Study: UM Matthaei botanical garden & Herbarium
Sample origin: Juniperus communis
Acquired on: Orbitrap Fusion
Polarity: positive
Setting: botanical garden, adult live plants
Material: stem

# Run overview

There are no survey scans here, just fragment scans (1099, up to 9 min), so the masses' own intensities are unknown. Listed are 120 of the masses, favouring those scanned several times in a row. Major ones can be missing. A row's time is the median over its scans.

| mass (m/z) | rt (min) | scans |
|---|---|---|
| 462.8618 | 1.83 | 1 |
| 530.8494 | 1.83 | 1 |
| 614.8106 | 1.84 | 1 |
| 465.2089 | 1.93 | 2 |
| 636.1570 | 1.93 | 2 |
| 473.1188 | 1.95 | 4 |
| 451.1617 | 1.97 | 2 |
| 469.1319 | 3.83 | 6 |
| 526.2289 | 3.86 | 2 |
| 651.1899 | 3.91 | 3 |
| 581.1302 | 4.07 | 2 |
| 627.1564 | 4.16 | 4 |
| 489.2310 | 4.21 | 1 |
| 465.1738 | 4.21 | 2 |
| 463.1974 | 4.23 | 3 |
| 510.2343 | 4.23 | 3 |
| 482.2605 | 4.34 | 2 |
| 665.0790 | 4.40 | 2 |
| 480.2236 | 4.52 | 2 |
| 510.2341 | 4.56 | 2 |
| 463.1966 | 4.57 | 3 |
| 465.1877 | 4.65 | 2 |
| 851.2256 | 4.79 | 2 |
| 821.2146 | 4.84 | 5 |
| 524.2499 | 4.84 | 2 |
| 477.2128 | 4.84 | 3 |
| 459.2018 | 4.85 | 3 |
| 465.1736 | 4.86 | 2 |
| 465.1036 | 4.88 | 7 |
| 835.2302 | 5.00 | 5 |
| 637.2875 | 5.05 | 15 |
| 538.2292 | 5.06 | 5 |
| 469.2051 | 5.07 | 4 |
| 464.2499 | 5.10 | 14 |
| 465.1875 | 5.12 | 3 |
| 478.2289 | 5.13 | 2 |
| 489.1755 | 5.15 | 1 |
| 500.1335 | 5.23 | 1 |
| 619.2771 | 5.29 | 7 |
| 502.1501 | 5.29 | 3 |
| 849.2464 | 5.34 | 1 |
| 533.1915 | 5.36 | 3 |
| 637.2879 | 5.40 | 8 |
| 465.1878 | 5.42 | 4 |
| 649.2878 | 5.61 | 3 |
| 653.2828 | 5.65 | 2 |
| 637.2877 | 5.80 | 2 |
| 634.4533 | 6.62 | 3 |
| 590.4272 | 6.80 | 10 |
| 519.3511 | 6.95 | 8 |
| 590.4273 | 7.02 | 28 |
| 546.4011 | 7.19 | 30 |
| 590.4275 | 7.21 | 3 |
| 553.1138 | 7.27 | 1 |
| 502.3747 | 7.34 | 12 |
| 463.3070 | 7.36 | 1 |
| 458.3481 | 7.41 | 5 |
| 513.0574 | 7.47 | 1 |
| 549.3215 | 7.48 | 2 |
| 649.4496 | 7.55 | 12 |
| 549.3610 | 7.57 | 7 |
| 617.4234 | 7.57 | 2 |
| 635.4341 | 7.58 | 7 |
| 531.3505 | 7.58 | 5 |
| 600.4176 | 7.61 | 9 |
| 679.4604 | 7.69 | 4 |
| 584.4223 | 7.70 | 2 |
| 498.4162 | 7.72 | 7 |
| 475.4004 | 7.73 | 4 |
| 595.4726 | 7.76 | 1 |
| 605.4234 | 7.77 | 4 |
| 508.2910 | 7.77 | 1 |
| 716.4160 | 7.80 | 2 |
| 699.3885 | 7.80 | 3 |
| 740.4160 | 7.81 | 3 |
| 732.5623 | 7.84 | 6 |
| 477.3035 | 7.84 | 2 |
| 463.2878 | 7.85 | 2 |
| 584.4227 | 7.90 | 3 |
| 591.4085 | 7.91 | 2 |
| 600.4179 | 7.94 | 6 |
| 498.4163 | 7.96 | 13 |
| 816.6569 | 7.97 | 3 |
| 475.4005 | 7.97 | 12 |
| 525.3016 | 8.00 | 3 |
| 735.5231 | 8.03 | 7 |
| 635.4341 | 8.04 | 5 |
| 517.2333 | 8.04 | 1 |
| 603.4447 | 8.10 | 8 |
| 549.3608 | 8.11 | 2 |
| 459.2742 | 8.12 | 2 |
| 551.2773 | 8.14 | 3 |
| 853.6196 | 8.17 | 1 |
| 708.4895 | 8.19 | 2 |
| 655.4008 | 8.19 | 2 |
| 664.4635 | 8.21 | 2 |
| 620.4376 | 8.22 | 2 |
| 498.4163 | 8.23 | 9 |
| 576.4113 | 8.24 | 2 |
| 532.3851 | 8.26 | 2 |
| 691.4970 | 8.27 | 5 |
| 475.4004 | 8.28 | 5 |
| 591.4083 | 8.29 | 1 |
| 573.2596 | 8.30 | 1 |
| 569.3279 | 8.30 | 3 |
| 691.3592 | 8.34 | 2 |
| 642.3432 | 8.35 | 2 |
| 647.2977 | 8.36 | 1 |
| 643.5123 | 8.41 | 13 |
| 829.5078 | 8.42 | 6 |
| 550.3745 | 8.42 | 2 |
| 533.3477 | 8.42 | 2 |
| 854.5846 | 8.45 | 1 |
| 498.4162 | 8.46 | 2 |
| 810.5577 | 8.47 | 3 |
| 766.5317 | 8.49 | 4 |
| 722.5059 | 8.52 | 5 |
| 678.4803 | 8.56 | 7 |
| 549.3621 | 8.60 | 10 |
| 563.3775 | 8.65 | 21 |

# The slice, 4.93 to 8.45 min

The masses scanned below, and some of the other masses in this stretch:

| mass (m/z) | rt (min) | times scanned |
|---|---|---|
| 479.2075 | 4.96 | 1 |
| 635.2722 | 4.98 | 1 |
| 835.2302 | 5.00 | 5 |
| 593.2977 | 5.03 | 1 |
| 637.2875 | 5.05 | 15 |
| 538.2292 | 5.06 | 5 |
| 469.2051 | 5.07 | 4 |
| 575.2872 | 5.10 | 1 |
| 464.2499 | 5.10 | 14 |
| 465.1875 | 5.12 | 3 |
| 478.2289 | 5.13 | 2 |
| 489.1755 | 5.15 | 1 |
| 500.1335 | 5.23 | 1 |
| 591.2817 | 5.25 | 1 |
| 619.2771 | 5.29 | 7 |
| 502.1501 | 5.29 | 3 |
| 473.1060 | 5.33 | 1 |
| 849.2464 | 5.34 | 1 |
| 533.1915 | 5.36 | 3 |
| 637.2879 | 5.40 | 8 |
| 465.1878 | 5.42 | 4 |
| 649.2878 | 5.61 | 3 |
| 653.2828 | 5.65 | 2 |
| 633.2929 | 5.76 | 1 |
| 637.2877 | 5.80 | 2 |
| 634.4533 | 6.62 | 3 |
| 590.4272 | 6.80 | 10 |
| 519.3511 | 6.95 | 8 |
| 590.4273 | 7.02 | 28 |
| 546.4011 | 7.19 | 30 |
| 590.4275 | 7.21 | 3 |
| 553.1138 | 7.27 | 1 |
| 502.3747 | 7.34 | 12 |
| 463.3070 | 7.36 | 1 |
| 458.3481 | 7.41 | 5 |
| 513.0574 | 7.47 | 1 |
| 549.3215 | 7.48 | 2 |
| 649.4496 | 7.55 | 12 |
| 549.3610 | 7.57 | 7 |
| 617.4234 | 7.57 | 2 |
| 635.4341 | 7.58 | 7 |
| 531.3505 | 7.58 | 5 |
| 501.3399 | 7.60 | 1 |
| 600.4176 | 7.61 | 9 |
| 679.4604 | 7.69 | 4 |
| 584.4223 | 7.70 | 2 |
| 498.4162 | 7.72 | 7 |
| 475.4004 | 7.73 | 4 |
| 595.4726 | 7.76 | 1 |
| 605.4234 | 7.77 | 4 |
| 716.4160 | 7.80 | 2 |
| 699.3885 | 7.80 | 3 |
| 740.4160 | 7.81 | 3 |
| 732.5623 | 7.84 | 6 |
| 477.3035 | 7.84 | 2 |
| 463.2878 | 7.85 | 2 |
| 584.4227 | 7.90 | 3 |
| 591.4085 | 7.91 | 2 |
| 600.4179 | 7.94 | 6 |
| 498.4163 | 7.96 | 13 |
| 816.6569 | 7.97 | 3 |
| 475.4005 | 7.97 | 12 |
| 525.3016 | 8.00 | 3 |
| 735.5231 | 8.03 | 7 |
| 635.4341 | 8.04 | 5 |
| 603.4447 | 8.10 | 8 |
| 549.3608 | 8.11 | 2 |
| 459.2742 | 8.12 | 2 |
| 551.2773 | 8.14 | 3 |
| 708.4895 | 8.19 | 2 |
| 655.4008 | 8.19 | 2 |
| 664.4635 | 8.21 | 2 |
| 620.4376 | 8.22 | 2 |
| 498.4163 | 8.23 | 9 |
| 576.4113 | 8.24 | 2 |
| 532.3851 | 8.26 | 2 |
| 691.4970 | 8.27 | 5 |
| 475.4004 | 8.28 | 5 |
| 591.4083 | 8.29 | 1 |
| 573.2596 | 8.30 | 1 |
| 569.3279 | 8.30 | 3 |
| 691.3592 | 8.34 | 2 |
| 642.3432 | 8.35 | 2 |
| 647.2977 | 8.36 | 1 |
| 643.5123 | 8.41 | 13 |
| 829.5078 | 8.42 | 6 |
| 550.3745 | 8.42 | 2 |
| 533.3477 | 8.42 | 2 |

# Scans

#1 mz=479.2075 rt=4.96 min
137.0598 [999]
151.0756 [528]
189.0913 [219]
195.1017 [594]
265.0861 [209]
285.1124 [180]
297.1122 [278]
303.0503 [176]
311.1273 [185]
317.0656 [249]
Ion formula probably C28H31O7+.
Assigned peaks: 317.0656 C16H13O7+; 311.1273 C19H19O4+; 303.0503 C15H11O7+; 297.1122 C18H17O4+; 285.1124 C17H17O4+; 265.0861 C17H13O3+; 195.1017 C11H15O3+; 189.0913 C12H13O2+; 151.0756 C9H11O2+; 137.0598 C8H9O2+

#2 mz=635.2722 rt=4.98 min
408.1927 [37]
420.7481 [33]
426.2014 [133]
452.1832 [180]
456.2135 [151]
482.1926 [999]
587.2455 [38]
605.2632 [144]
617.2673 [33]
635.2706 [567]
Ion formula probably C33H39N4O9+.
Assigned peaks: 635.2706 C33H39N4O9+ precursor; 605.2632 C32H37N4O8+; 482.1926 C25H28N3O7+; 456.2135 C24H30N3O6+; 452.1832 C24H26N3O6+; 426.2014 C23H28N3O5+

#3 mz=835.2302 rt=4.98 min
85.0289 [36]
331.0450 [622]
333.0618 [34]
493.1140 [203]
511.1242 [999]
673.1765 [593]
Ion formula probably C36H44NaO21+. A better scan would help confirm this.
Assigned peaks: 493.1140 C26H21O10+; 331.0450 C16H11O8+
Candidates for C36H44O21 [M+Na]+, with the chance of each: COc1cc(O)c2c(=O)c(OC3OC(COC4OC(C)C(OC(C)=O)C(OC5OC(C)C(O)C(O)C5O)C4O)C(O)C(O)C3O)c(-c3ccc(O)c(O)c3)oc2c1: 0.11; not listed: 0.89

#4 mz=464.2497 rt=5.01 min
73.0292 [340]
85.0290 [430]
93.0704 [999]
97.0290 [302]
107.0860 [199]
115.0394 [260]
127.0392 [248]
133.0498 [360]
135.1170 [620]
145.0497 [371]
Ion C21H38NO10+, likely [M+NH4]+ of C21H34O10; structure open.
Assigned peaks: 145.0497 C6H9O4+; 135.1170 C10H15+; 133.0498 C5H9O4+; 127.0392 C6H7O3+; 115.0394 C5H7O3+; 107.0860 C8H11+; 97.0290 C5H5O2+; 93.0704 C7H9+; 85.0290 C4H5O2+; 73.0292 C3H5O2+
Candidates for C21H34O10 [M+NH4]+, with the chance of each: CC1(C)C2CC=C(COC3OC(COC4OCC(O)(CO)C4O)C(O)C(O)C3O)C1C2: 0.07; CC1(C)C2CC=C(COC3OC(COC4OC(CO)C(O)C4O)C(O)C(O)C3O)C1C2: 0.06; CC1(C)C2C=C(COC3OC(COC4OCC(O)(CO)C4O)C(O)C(O)C3O)CC1C2: 0.06; CC1(C)C2CC=C(COC3OC(COC4OCC(O)C(O)C4O)C(O)C(O)C3O)C1C2: 0.05; not listed: 0.76

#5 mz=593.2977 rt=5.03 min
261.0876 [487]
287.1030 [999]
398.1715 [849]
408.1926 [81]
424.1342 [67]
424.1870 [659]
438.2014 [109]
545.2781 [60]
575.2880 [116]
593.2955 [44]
Ion formula probably C32H41N4O7+.
Assigned peaks: 593.2955 C32H41N4O7+ precursor; 575.2880 C32H39N4O6+; 545.2781 C31H37N4O5+; 438.2014 C24H28N3O5+; 424.1870 C23H26N3O5+; 408.1926 C23H26N3O4+; 398.1715 C21H24N3O5+; 287.1030 C15H15N2O4+; 261.0876 C13H13N2O4+

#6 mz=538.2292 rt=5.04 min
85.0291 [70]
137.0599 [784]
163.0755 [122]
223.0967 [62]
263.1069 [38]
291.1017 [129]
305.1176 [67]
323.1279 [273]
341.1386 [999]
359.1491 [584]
Tentatively Matairesinoside, COc1cc(CC2COC(=O)C2Cc2ccc(OC3OC(CO)C(O)C(O)C3O)c(OC)c2)ccc1O or a related isomer (C26H32O11, [M+NH4]+).
Assigned peaks: 359.1491 C20H23O6+; 341.1386 C20H21O5+; 291.1017 C19H15O3+; 223.0967 C12H15O4+; 163.0755 C10H11O2+; 137.0599 C8H9O2+; 85.0291 C4H5O2+

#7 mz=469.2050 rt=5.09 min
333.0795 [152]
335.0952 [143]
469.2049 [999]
Appears at about the same time as scan 4, and together they fit one molecule, C21H34O10, as [M+NH4]+ there and [M+Na]+ here. That would make the ion C21H34NaO10+.
Assigned peaks: 469.2049 C21H34NaO10+ precursor; 335.0952 C11H20NaO10+; 333.0795 C11H18NaO10+
Candidates for C21H34O10 [M+Na]+, with the chance of each: CC1(C)C2CC=C(COC3OC(COC4OC(CO)C(O)C4O)C(O)C(O)C3O)C1C2: 0.10; CC1(C)C2CC=C(COC3OC(COC4OCC(O)C(O)C4O)C(O)C(O)C3O)C1C2: 0.07; not listed: 0.83

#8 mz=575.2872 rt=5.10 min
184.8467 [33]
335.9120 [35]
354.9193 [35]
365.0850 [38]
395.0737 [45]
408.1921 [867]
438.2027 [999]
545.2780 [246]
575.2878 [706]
Ion formula probably C32H39N4O6+.
Assigned peaks: 575.2878 C32H39N4O6+ precursor; 545.2780 C31H37N4O5+; 438.2027 C24H28N3O5+; 408.1921 C23H26N3O4+

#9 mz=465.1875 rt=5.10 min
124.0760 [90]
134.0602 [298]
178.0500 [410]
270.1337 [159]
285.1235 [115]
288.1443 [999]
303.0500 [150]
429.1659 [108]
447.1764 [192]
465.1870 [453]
Ion formula probably C22H29N2O9+. A better scan would help confirm this.
Assigned peaks: 465.1870 C22H29N2O9+ precursor; 447.1764 C22H27N2O8+; 429.1659 C22H25N2O7+; 303.0500 C15H11O7+; 288.1443 C13H22NO6+; 285.1235 C16H17N2O3+; 270.1337 C13H20NO5+; 178.0500 C9H8NO3+; 134.0602 C8H8NO+; 124.0760 C7H10NO+

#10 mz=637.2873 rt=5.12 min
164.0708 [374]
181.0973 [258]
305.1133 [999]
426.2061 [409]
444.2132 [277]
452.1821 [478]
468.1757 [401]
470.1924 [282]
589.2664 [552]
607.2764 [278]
Ion formula probably C33H41N4O9+. This ion alone may not settle the call.
Assigned peaks: 607.2764 C32H39N4O8+; 589.2664 C32H37N4O7+; 470.1924 C24H28N3O7+; 468.1757 C24H26N3O7+; 452.1821 C24H26N3O6+; 444.2132 C23H30N3O6+; 426.2061 C28H28NO3+; 305.1133 C15H17N2O5+; 181.0973 C9H13N2O2+; 164.0708 C9H10NO2+

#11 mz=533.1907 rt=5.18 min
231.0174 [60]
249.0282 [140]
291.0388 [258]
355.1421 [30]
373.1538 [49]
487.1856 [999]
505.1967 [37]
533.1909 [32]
Precursor loses CH2O2 to 487.1856. Ranked ion formulas (unconfirmed): C29H29N2O8+, score 0.43.

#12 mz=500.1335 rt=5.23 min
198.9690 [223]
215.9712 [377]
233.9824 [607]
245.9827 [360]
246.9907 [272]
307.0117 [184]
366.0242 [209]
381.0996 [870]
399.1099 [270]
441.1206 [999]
Ranked ion formulas (unconfirmed): C20H26N3O10S+, score 0.24.

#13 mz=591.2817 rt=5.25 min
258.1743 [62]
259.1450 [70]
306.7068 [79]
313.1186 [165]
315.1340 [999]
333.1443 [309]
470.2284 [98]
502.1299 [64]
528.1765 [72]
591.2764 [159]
Ion C32H39N4O7+, likely [M+H]+ of C32H38N4O7; structure open.
Assigned peaks: 591.2764 C32H39N4O7+ precursor; 470.2284 C25H32N3O6+; 333.1443 C17H21N2O5+; 315.1340 C17H19N2O4+; 313.1186 C17H17N2O4+; 259.1450 C15H19N2O2+

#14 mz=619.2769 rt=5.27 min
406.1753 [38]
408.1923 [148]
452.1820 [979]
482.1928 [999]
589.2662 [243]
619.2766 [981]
Ion C33H39N4O8+, likely [M+H]+ of C33H38N4O8; structure open.
Assigned peaks: 619.2766 C33H39N4O8+ precursor; 589.2662 C32H37N4O7+; 482.1928 C25H28N3O7+; 452.1820 C24H26N3O6+; 408.1923 C23H26N3O4+

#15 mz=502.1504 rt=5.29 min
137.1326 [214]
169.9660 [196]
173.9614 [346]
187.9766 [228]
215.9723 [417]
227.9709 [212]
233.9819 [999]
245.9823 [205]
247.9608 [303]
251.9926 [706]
By mass alone: 137.1326 C10H17+.

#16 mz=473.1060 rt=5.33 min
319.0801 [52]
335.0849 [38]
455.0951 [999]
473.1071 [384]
Ion formula probably C21H22NaO11+.
Assigned peaks: 473.1071 C21H22NaO11+ precursor; 455.0951 C21H20NaO10+

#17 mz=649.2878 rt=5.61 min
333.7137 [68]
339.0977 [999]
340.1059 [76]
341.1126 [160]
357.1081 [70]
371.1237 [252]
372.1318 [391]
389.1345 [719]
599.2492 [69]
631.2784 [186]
Ion formula probably C34H41N4O9+.
Assigned peaks: 631.2784 C34H39N4O8+; 599.2492 C33H35N4O7+; 389.1345 C19H21N2O7+; 372.1318 C19H20N2O6+•; 371.1237 C19H19N2O6+; 357.1081 C18H17N2O6+; 341.1126 C18H17N2O5+; 339.0977 C18H15N2O5+

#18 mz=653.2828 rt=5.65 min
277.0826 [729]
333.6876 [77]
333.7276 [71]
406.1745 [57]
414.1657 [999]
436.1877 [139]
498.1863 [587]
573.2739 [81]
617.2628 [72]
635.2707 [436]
Ion formula probably C32H45O14+. A better scan would help confirm this. Much of the strong signal is not assigned to this ion.

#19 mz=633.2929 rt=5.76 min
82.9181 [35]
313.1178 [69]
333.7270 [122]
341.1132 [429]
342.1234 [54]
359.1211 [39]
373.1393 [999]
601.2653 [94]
Ion formula probably C34H41N4O8+.
Assigned peaks: 601.2653 C33H37N4O7+; 373.1393 C19H21N2O6+; 342.1234 C21H16N3O2+; 341.1132 C18H17N2O5+; 313.1178 C17H17N2O4+

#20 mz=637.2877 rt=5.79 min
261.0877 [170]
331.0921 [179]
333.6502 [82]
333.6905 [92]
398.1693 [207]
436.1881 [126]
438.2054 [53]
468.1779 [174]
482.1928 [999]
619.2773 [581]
Ion formula probably C33H41N4O9+. Likely class: Tetrapyrroles and derivatives.
Assigned peaks: 619.2773 C33H39N4O8+; 482.1928 C25H28N3O7+; 468.1779 C24H26N3O7+; 436.1881 C24H26N3O5+; 331.0921 C16H15N2O6+; 261.0877 C13H13N2O4+

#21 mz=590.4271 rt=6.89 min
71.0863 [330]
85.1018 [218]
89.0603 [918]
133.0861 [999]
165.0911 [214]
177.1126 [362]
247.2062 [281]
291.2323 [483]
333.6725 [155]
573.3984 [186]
Tentatively CCCCCCCCCc1ccc(OCCOCCOCCOCCOCCOCCOCCOCCO)cc1 or a related isomer (C31H56O9, [M+NH4]+). Likely class: Phenol ethers.
Assigned peaks: 573.3984 C31H57O9+; 291.2323 C19H31O2+; 247.2062 C17H27O+; 165.0911 C10H13O2+; 85.1018 C6H13+; 71.0863 C5H11+
Candidates for C31H56O9 [M+NH4]+, with the chance of each: CCCCCCCCCc1ccc(OCCOCCOCCOCCOCCOCCOCCOCCO)cc1: 0.30; CCCCCCC(C)(C)c1ccc(OCCOCCOCCOCCOCCOCCOCCOCCO)cc1: 0.20; not listed: 0.50

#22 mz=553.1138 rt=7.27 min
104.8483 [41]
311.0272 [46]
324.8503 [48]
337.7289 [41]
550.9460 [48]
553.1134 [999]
Likely inorganic or metal-containing ion.

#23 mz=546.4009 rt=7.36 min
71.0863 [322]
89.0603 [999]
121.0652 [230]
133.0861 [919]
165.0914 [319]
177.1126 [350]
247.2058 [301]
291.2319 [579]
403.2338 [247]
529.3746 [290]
Tentatively CCCCCCCCCc1ccc(OCCOCCOCCOCCOCCOCCOCCO)cc1 or a related isomer (C29H52O8, [M+NH4]+).
Assigned peaks: 529.3746 C29H53O8+; 403.2338 C20H35O8+; 291.2319 C19H31O2+; 247.2058 C17H27O+; 165.0914 C10H13O2+; 121.0652 C8H9O+; 71.0863 C5H11+
Candidates for C29H52O8 [M+NH4]+, with the chance of each: CCCCCCCCCc1ccc(OCCOCCOCCOCCOCCOCCOCCO)cc1: 0.22; CCCCCCC(C)(C)c1ccc(OCCOCCOCCOCCOCCOCCOCCO)cc1: 0.18; not listed: 0.60

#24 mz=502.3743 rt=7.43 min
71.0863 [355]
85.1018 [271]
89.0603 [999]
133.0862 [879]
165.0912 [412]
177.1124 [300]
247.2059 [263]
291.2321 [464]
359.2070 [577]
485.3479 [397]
Ion C27H52NO7+, likely [M+NH4]+ of C27H48O7; structure open.
Assigned peaks: 485.3479 C27H49O7+; 359.2070 C18H31O7+; 247.2059 C17H27O+; 165.0912 C10H13O2+; 85.1018 C6H13+; 71.0863 C5H11+
Candidates for C27H48O7 [M+NH4]+, with the chance of each: CCCCCCC(C)(C)c1ccc(OCCOCCOCCOCCOCCOCCO)cc1: 0.21; CCCCCCCCCc1ccc(OCCOCCOCCOCCOCCOCCO)cc1: 0.14; not listed: 0.65

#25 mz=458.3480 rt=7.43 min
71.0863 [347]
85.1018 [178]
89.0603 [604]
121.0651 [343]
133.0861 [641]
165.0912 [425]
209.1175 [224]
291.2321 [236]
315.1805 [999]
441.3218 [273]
Ion C25H48NO6+, likely [M+NH4]+ of C25H44O6; structure open.
Assigned peaks: 441.3218 C25H45O6+; 315.1805 C16H27O6+; 209.1175 C12H17O3+; 165.0912 C10H13O2+; 121.0651 C8H9O+; 85.1018 C6H13+; 71.0863 C5H11+
Candidates for C25H44O6 [M+NH4]+, with the chance of each: CCCCCCC(C)(C)c1ccc(OCCOCCOCCOCCOCCO)cc1: 0.28; CCCCCCCCCc1ccc(OCCOCCOCCOCCOCCO)cc1: 0.14; not listed: 0.58

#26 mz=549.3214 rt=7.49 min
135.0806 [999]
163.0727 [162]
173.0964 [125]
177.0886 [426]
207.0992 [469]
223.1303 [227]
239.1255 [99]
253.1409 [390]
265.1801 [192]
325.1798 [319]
By mass alone: 135.0806 C9H11O+.

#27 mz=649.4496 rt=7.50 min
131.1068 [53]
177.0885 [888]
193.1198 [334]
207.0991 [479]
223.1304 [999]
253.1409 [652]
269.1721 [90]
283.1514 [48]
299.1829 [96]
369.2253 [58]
By mass alone: 131.1068 C7H15O2+. Ranked ion formulas (unconfirmed): C32H66NaO11+, score 0.18.

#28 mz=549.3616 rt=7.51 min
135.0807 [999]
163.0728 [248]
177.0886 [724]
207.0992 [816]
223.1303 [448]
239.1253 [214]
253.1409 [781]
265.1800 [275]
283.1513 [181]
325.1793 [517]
By mass alone: 135.0807 C9H11O+.

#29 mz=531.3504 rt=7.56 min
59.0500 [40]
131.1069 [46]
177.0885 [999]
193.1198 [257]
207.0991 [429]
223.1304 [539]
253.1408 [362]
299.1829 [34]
Ion formula probably C31H48NO6+. What was isolated is the M+1 isotope of that ion.

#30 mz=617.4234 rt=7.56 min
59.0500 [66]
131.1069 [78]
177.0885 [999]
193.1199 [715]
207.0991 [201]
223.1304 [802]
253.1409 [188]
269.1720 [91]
By mass alone: 131.1069 C7H15O2+, 59.0500 C3H7O+.

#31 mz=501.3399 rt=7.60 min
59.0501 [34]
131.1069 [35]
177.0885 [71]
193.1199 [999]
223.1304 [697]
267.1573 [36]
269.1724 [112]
Ranked ion formulas (unconfirmed): C25H50NaO8+, score 0.25.

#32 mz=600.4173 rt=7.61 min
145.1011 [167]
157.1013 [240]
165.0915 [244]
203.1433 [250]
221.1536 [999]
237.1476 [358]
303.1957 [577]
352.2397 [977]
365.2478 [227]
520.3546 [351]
By mass alone: 157.1013 C12H13+, 145.1011 C11H13+. Ranked ion formulas (unconfirmed): C36H59NO4P+, score 0.23.

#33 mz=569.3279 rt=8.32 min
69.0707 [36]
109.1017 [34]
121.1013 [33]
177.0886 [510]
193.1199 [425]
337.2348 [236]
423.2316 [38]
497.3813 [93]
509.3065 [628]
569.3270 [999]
Ion formula probably C28H50NaO10+. The call may need more than this one scan.
Assigned peaks: 569.3270 C28H50NaO10+ precursor; 509.3065 C26H46NaO8+; 337.2348 C18H34NaO4+; 193.1199 C10H18NaO2+; 177.0886 C9H14NaO2+; 121.1013 C9H13+; 109.1017 C8H13+; 69.0707 C5H9+

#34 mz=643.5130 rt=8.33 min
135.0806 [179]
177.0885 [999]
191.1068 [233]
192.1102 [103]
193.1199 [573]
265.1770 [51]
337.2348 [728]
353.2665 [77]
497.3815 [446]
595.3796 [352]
Ion formula probably C37H71O8+. This ion alone may not settle the call. Much of the strong signal is not assigned to this ion.

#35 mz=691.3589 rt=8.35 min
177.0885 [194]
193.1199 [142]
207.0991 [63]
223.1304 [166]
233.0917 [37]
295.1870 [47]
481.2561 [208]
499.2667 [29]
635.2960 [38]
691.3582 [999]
Precursor loses C4H8 to 635.2960.

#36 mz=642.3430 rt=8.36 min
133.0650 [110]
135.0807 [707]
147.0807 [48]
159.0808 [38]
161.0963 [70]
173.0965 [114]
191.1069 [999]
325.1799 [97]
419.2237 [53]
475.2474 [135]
[M+NH4]+ of C39H44O7; best candidate, uncertain: CC(C)(c1ccc(OCC(O)COc2ccc(C(C)(C)c3ccc(OCC4CO4)cc3)cc2)cc1)c1ccc(OCC2CO2)cc1.
Assigned peaks: 475.2474 C30H35O5+; 419.2237 C27H31O4+; 325.1799 C21H25O3+; 191.1069 C12H15O2+; 173.0965 C12H13O+; 161.0963 C11H13O+; 147.0807 C10H11O+; 135.0807 C9H11O+; 133.0650 C9H9O+
Candidates for C39H44O7 [M+NH4]+, with the chance of each: CC(C)(c1ccc(OCC(O)COc2ccc(C(C)(C)c3ccc(OCC4CO4)cc3)cc2)cc1)c1ccc(OCC2CO2)cc1: 0.70; not listed: 0.30

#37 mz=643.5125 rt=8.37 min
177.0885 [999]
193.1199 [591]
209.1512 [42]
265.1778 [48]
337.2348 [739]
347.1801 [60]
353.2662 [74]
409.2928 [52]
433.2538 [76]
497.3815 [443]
Ranked ion formulas (unconfirmed): C35H72NaO8+, score 0.25.

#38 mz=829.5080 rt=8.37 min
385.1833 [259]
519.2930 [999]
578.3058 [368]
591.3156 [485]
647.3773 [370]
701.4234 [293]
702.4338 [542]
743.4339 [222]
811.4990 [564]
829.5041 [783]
Ion formula probably C45H74NaO12+. A better scan would help confirm this.
Assigned peaks: 829.5041 C45H74NaO12+ precursor; 811.4990 C45H72NaO11+; 578.3058 C29H47NaO10+•; 385.1833 C17H30NaO8+

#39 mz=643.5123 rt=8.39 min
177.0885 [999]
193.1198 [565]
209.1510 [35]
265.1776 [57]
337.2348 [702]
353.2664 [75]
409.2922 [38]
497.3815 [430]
Ion formula probably C37H71O8+. This ion alone may not settle the call. Much of the strong signal is not assigned to this ion.

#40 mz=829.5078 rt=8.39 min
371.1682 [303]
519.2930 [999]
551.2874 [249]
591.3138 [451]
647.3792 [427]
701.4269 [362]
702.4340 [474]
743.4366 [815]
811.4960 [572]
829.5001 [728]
Precursor loses H2O to 811.4960.

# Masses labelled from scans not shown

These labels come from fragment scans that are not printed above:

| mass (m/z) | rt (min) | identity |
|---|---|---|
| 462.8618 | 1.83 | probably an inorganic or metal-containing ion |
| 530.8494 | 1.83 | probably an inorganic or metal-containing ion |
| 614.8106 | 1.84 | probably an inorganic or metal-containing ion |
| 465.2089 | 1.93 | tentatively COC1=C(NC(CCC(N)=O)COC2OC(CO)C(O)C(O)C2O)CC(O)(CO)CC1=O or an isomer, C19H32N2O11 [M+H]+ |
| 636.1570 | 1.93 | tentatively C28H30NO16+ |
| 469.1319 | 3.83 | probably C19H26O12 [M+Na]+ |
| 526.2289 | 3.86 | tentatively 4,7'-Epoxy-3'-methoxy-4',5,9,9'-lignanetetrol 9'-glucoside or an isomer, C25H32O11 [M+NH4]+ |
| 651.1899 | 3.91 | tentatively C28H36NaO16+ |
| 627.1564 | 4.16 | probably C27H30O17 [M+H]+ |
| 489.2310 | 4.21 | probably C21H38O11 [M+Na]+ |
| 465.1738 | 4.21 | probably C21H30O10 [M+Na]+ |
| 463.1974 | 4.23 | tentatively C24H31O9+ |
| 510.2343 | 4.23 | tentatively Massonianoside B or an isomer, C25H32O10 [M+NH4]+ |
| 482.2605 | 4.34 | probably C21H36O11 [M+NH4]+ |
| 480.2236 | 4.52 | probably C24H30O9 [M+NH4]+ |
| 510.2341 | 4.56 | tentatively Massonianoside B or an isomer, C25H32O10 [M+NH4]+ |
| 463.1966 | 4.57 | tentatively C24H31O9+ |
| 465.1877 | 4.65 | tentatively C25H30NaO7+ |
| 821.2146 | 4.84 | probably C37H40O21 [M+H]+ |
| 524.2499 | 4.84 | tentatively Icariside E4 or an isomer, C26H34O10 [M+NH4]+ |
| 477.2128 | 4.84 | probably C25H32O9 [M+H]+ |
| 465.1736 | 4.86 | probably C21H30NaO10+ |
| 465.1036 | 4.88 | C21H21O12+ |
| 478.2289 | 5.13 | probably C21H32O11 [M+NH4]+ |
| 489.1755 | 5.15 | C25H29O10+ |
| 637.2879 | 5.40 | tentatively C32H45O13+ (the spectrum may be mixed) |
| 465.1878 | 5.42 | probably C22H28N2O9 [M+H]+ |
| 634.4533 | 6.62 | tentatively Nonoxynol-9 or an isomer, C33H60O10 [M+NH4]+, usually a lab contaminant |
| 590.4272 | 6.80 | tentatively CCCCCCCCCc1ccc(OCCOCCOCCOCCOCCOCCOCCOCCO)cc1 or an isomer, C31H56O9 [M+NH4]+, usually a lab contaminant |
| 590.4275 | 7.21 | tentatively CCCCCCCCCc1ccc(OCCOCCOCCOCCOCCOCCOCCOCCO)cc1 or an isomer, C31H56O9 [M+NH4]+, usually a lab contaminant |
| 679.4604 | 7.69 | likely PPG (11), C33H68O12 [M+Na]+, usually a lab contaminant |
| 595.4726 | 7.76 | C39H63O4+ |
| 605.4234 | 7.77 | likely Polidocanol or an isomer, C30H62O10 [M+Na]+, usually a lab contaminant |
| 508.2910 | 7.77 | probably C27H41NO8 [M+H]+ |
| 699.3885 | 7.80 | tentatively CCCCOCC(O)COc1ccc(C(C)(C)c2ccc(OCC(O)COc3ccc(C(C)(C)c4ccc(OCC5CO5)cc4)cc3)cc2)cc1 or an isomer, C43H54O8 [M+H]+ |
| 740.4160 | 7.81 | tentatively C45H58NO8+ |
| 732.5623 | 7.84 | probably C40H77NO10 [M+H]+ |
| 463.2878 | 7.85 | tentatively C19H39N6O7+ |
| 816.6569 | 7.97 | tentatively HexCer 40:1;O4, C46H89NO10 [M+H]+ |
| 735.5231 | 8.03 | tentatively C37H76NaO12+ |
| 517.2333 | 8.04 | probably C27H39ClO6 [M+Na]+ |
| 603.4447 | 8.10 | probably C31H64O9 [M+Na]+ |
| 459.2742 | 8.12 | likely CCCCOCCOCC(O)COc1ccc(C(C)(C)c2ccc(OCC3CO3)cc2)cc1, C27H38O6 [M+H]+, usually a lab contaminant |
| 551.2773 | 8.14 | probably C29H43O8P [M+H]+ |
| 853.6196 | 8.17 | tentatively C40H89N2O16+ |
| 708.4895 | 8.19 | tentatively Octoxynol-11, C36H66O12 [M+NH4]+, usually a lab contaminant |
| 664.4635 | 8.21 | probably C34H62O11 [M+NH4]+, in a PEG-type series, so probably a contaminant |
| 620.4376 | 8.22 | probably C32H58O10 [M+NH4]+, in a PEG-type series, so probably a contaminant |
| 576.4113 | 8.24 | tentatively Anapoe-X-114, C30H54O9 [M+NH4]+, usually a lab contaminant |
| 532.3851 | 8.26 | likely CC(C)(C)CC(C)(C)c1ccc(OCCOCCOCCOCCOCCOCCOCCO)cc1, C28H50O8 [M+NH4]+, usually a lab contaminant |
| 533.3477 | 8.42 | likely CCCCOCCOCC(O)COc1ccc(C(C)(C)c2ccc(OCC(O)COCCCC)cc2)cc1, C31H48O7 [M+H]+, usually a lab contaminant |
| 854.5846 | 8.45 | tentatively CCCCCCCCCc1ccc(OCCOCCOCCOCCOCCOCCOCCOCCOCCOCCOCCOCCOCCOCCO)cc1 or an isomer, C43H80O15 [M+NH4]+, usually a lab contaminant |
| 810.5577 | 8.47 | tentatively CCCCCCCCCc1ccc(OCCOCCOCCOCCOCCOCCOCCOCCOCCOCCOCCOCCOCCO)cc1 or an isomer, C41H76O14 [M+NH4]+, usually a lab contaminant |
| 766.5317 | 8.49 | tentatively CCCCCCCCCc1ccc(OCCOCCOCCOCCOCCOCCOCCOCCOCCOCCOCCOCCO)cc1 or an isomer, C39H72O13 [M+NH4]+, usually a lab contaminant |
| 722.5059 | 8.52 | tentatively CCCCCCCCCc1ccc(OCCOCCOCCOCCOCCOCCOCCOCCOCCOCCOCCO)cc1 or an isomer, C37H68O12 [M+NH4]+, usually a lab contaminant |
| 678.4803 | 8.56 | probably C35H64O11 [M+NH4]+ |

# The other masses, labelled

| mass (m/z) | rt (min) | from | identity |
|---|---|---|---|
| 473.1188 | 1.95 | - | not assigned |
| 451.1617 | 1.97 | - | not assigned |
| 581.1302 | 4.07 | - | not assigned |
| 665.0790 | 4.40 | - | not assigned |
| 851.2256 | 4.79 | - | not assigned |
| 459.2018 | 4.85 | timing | probably [M+H-H2O]+ of the molecule that gives 477.2128 (C25H32O9) |
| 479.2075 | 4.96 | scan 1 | tentatively C28H31O7+ |
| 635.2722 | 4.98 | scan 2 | tentatively C33H39N4O9+ |
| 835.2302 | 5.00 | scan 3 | tentatively C36H44NaO21+ |
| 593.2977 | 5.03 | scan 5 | tentatively C32H41N4O7+ |
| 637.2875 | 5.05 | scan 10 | tentatively C33H41N4O9+ |
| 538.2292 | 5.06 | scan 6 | tentatively Matairesinoside or an isomer, C26H32O11 [M+NH4]+ |
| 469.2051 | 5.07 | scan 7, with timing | probably [M+Na]+ of the molecule that gives 464.2499 (C21H34O10) |
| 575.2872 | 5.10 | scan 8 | tentatively C32H39N4O6+ |
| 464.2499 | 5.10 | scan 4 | probably C21H34O10 [M+NH4]+ |
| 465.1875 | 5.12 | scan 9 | tentatively C22H29N2O9+ |
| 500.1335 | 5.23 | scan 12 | not assigned |
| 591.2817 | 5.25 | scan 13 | probably C32H38N4O7 [M+H]+ |
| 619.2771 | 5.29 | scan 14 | probably C33H38N4O8 [M+H]+ |
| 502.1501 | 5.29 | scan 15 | not assigned |
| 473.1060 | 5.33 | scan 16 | tentatively C21H22NaO11+ |
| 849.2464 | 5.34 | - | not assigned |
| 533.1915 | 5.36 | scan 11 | not assigned |
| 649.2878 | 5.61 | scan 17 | tentatively C34H41N4O9+ |
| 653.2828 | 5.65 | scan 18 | tentatively C32H45O14+ (the spectrum may be mixed) |
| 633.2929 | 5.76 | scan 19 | tentatively C34H41N4O8+ |
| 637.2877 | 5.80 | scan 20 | tentatively C33H41N4O9+ |
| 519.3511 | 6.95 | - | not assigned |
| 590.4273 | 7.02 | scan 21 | tentatively CCCCCCCCCc1ccc(OCCOCCOCCOCCOCCOCCOCCOCCO)cc1 or an isomer, C31H56O9 [M+NH4]+, usually a lab contaminant |
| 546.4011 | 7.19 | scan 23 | tentatively CCCCCCCCCc1ccc(OCCOCCOCCOCCOCCOCCOCCO)cc1 or an isomer, C29H52O8 [M+NH4]+, usually a lab contaminant |
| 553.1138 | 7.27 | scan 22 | probably an inorganic or metal-containing ion |
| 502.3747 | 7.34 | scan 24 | probably C27H48O7 [M+NH4]+ |
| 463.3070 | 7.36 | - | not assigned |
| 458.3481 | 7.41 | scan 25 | probably C25H44O6 [M+NH4]+ |
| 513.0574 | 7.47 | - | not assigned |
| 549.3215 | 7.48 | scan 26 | not assigned |
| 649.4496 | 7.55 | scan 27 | not assigned |
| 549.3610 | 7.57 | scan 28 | not assigned |
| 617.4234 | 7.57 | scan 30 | not assigned |
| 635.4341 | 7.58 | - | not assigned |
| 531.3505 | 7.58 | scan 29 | perhaps an isotope peak of C31H48NO6+ |
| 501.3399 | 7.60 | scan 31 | not assigned |
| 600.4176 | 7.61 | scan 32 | not assigned |
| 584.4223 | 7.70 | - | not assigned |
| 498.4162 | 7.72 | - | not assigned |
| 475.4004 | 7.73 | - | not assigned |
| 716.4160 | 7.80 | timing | probably [M+NH4]+ of the molecule that gives 699.3885 (C43H54O8) |
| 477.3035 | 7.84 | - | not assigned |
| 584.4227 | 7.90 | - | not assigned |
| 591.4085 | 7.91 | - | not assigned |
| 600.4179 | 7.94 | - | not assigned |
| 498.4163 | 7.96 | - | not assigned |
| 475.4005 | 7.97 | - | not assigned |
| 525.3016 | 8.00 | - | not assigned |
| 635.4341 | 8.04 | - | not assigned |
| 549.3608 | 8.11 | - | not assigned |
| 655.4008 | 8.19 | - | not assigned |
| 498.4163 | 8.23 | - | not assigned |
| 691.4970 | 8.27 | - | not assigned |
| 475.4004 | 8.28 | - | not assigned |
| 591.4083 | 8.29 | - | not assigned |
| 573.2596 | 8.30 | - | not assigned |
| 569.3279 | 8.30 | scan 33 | tentatively C28H50NaO10+ |
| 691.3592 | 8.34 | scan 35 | not assigned |
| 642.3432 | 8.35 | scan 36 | tentatively CC(C)(c1ccc(OCC(O)COc2ccc(C(C)(C)c3ccc(OCC4CO4)cc3)cc2)cc1)c1ccc(OCC2CO2)cc1, C39H44O7 [M+NH4]+, usually a lab contaminant |
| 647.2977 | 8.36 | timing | probably [M+Na]+ of the molecule that gives 642.3432 (C39H44O7), usually a lab contaminant |
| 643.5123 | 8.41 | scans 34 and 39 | tentatively C37H71O8+ (the spectrum may be mixed) |
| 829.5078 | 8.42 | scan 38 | tentatively C45H74NaO12+ |
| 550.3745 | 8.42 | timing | probably [M+NH4]+ of the molecule that gives 533.3477 (C31H48O7), usually a lab contaminant |
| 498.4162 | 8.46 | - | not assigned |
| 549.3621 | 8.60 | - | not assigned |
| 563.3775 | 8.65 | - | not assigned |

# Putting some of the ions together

- At 4.84 min, 2 masses probably come from one molecule, C25H32O9: 477.2128 [M+H]+ and 459.2018 [M+H-H2O]+.
- At 5.10 min, 2 masses probably come from one molecule, C21H34O10: 464.2499 [M+NH4]+ and 469.2051 [M+Na]+.
- At 7.80 min, 2 masses probably come from one molecule, tentatively CCCCOCC(O)COc1ccc(C(C)(C)c2ccc(OCC(O)COc3ccc(C(C)(C)c4ccc(OCC5CO5)cc4)cc3)cc2)cc1 or an isomer (C43H54O8): 699.3885 [M+H]+ and 716.4160 [M+NH4]+.
- At 8.35 min, 2 masses probably come from one molecule, tentatively CC(C)(c1ccc(OCC(O)COc2ccc(C(C)(C)c3ccc(OCC4CO4)cc3)cc2)cc1)c1ccc(OCC2CO2)cc1 (C39H44O7), usually a lab contaminant: 642.3432 [M+NH4]+ and 647.2977 [M+Na]+.
- At 8.42 min, 2 masses probably come from one molecule, likely CCCCOCCOCC(O)COc1ccc(C(C)(C)c2ccc(OCC(O)COCCCC)cc2)cc1 (C31H48O7), usually a lab contaminant: 533.3477 [M+H]+ and 550.3745 [M+NH4]+.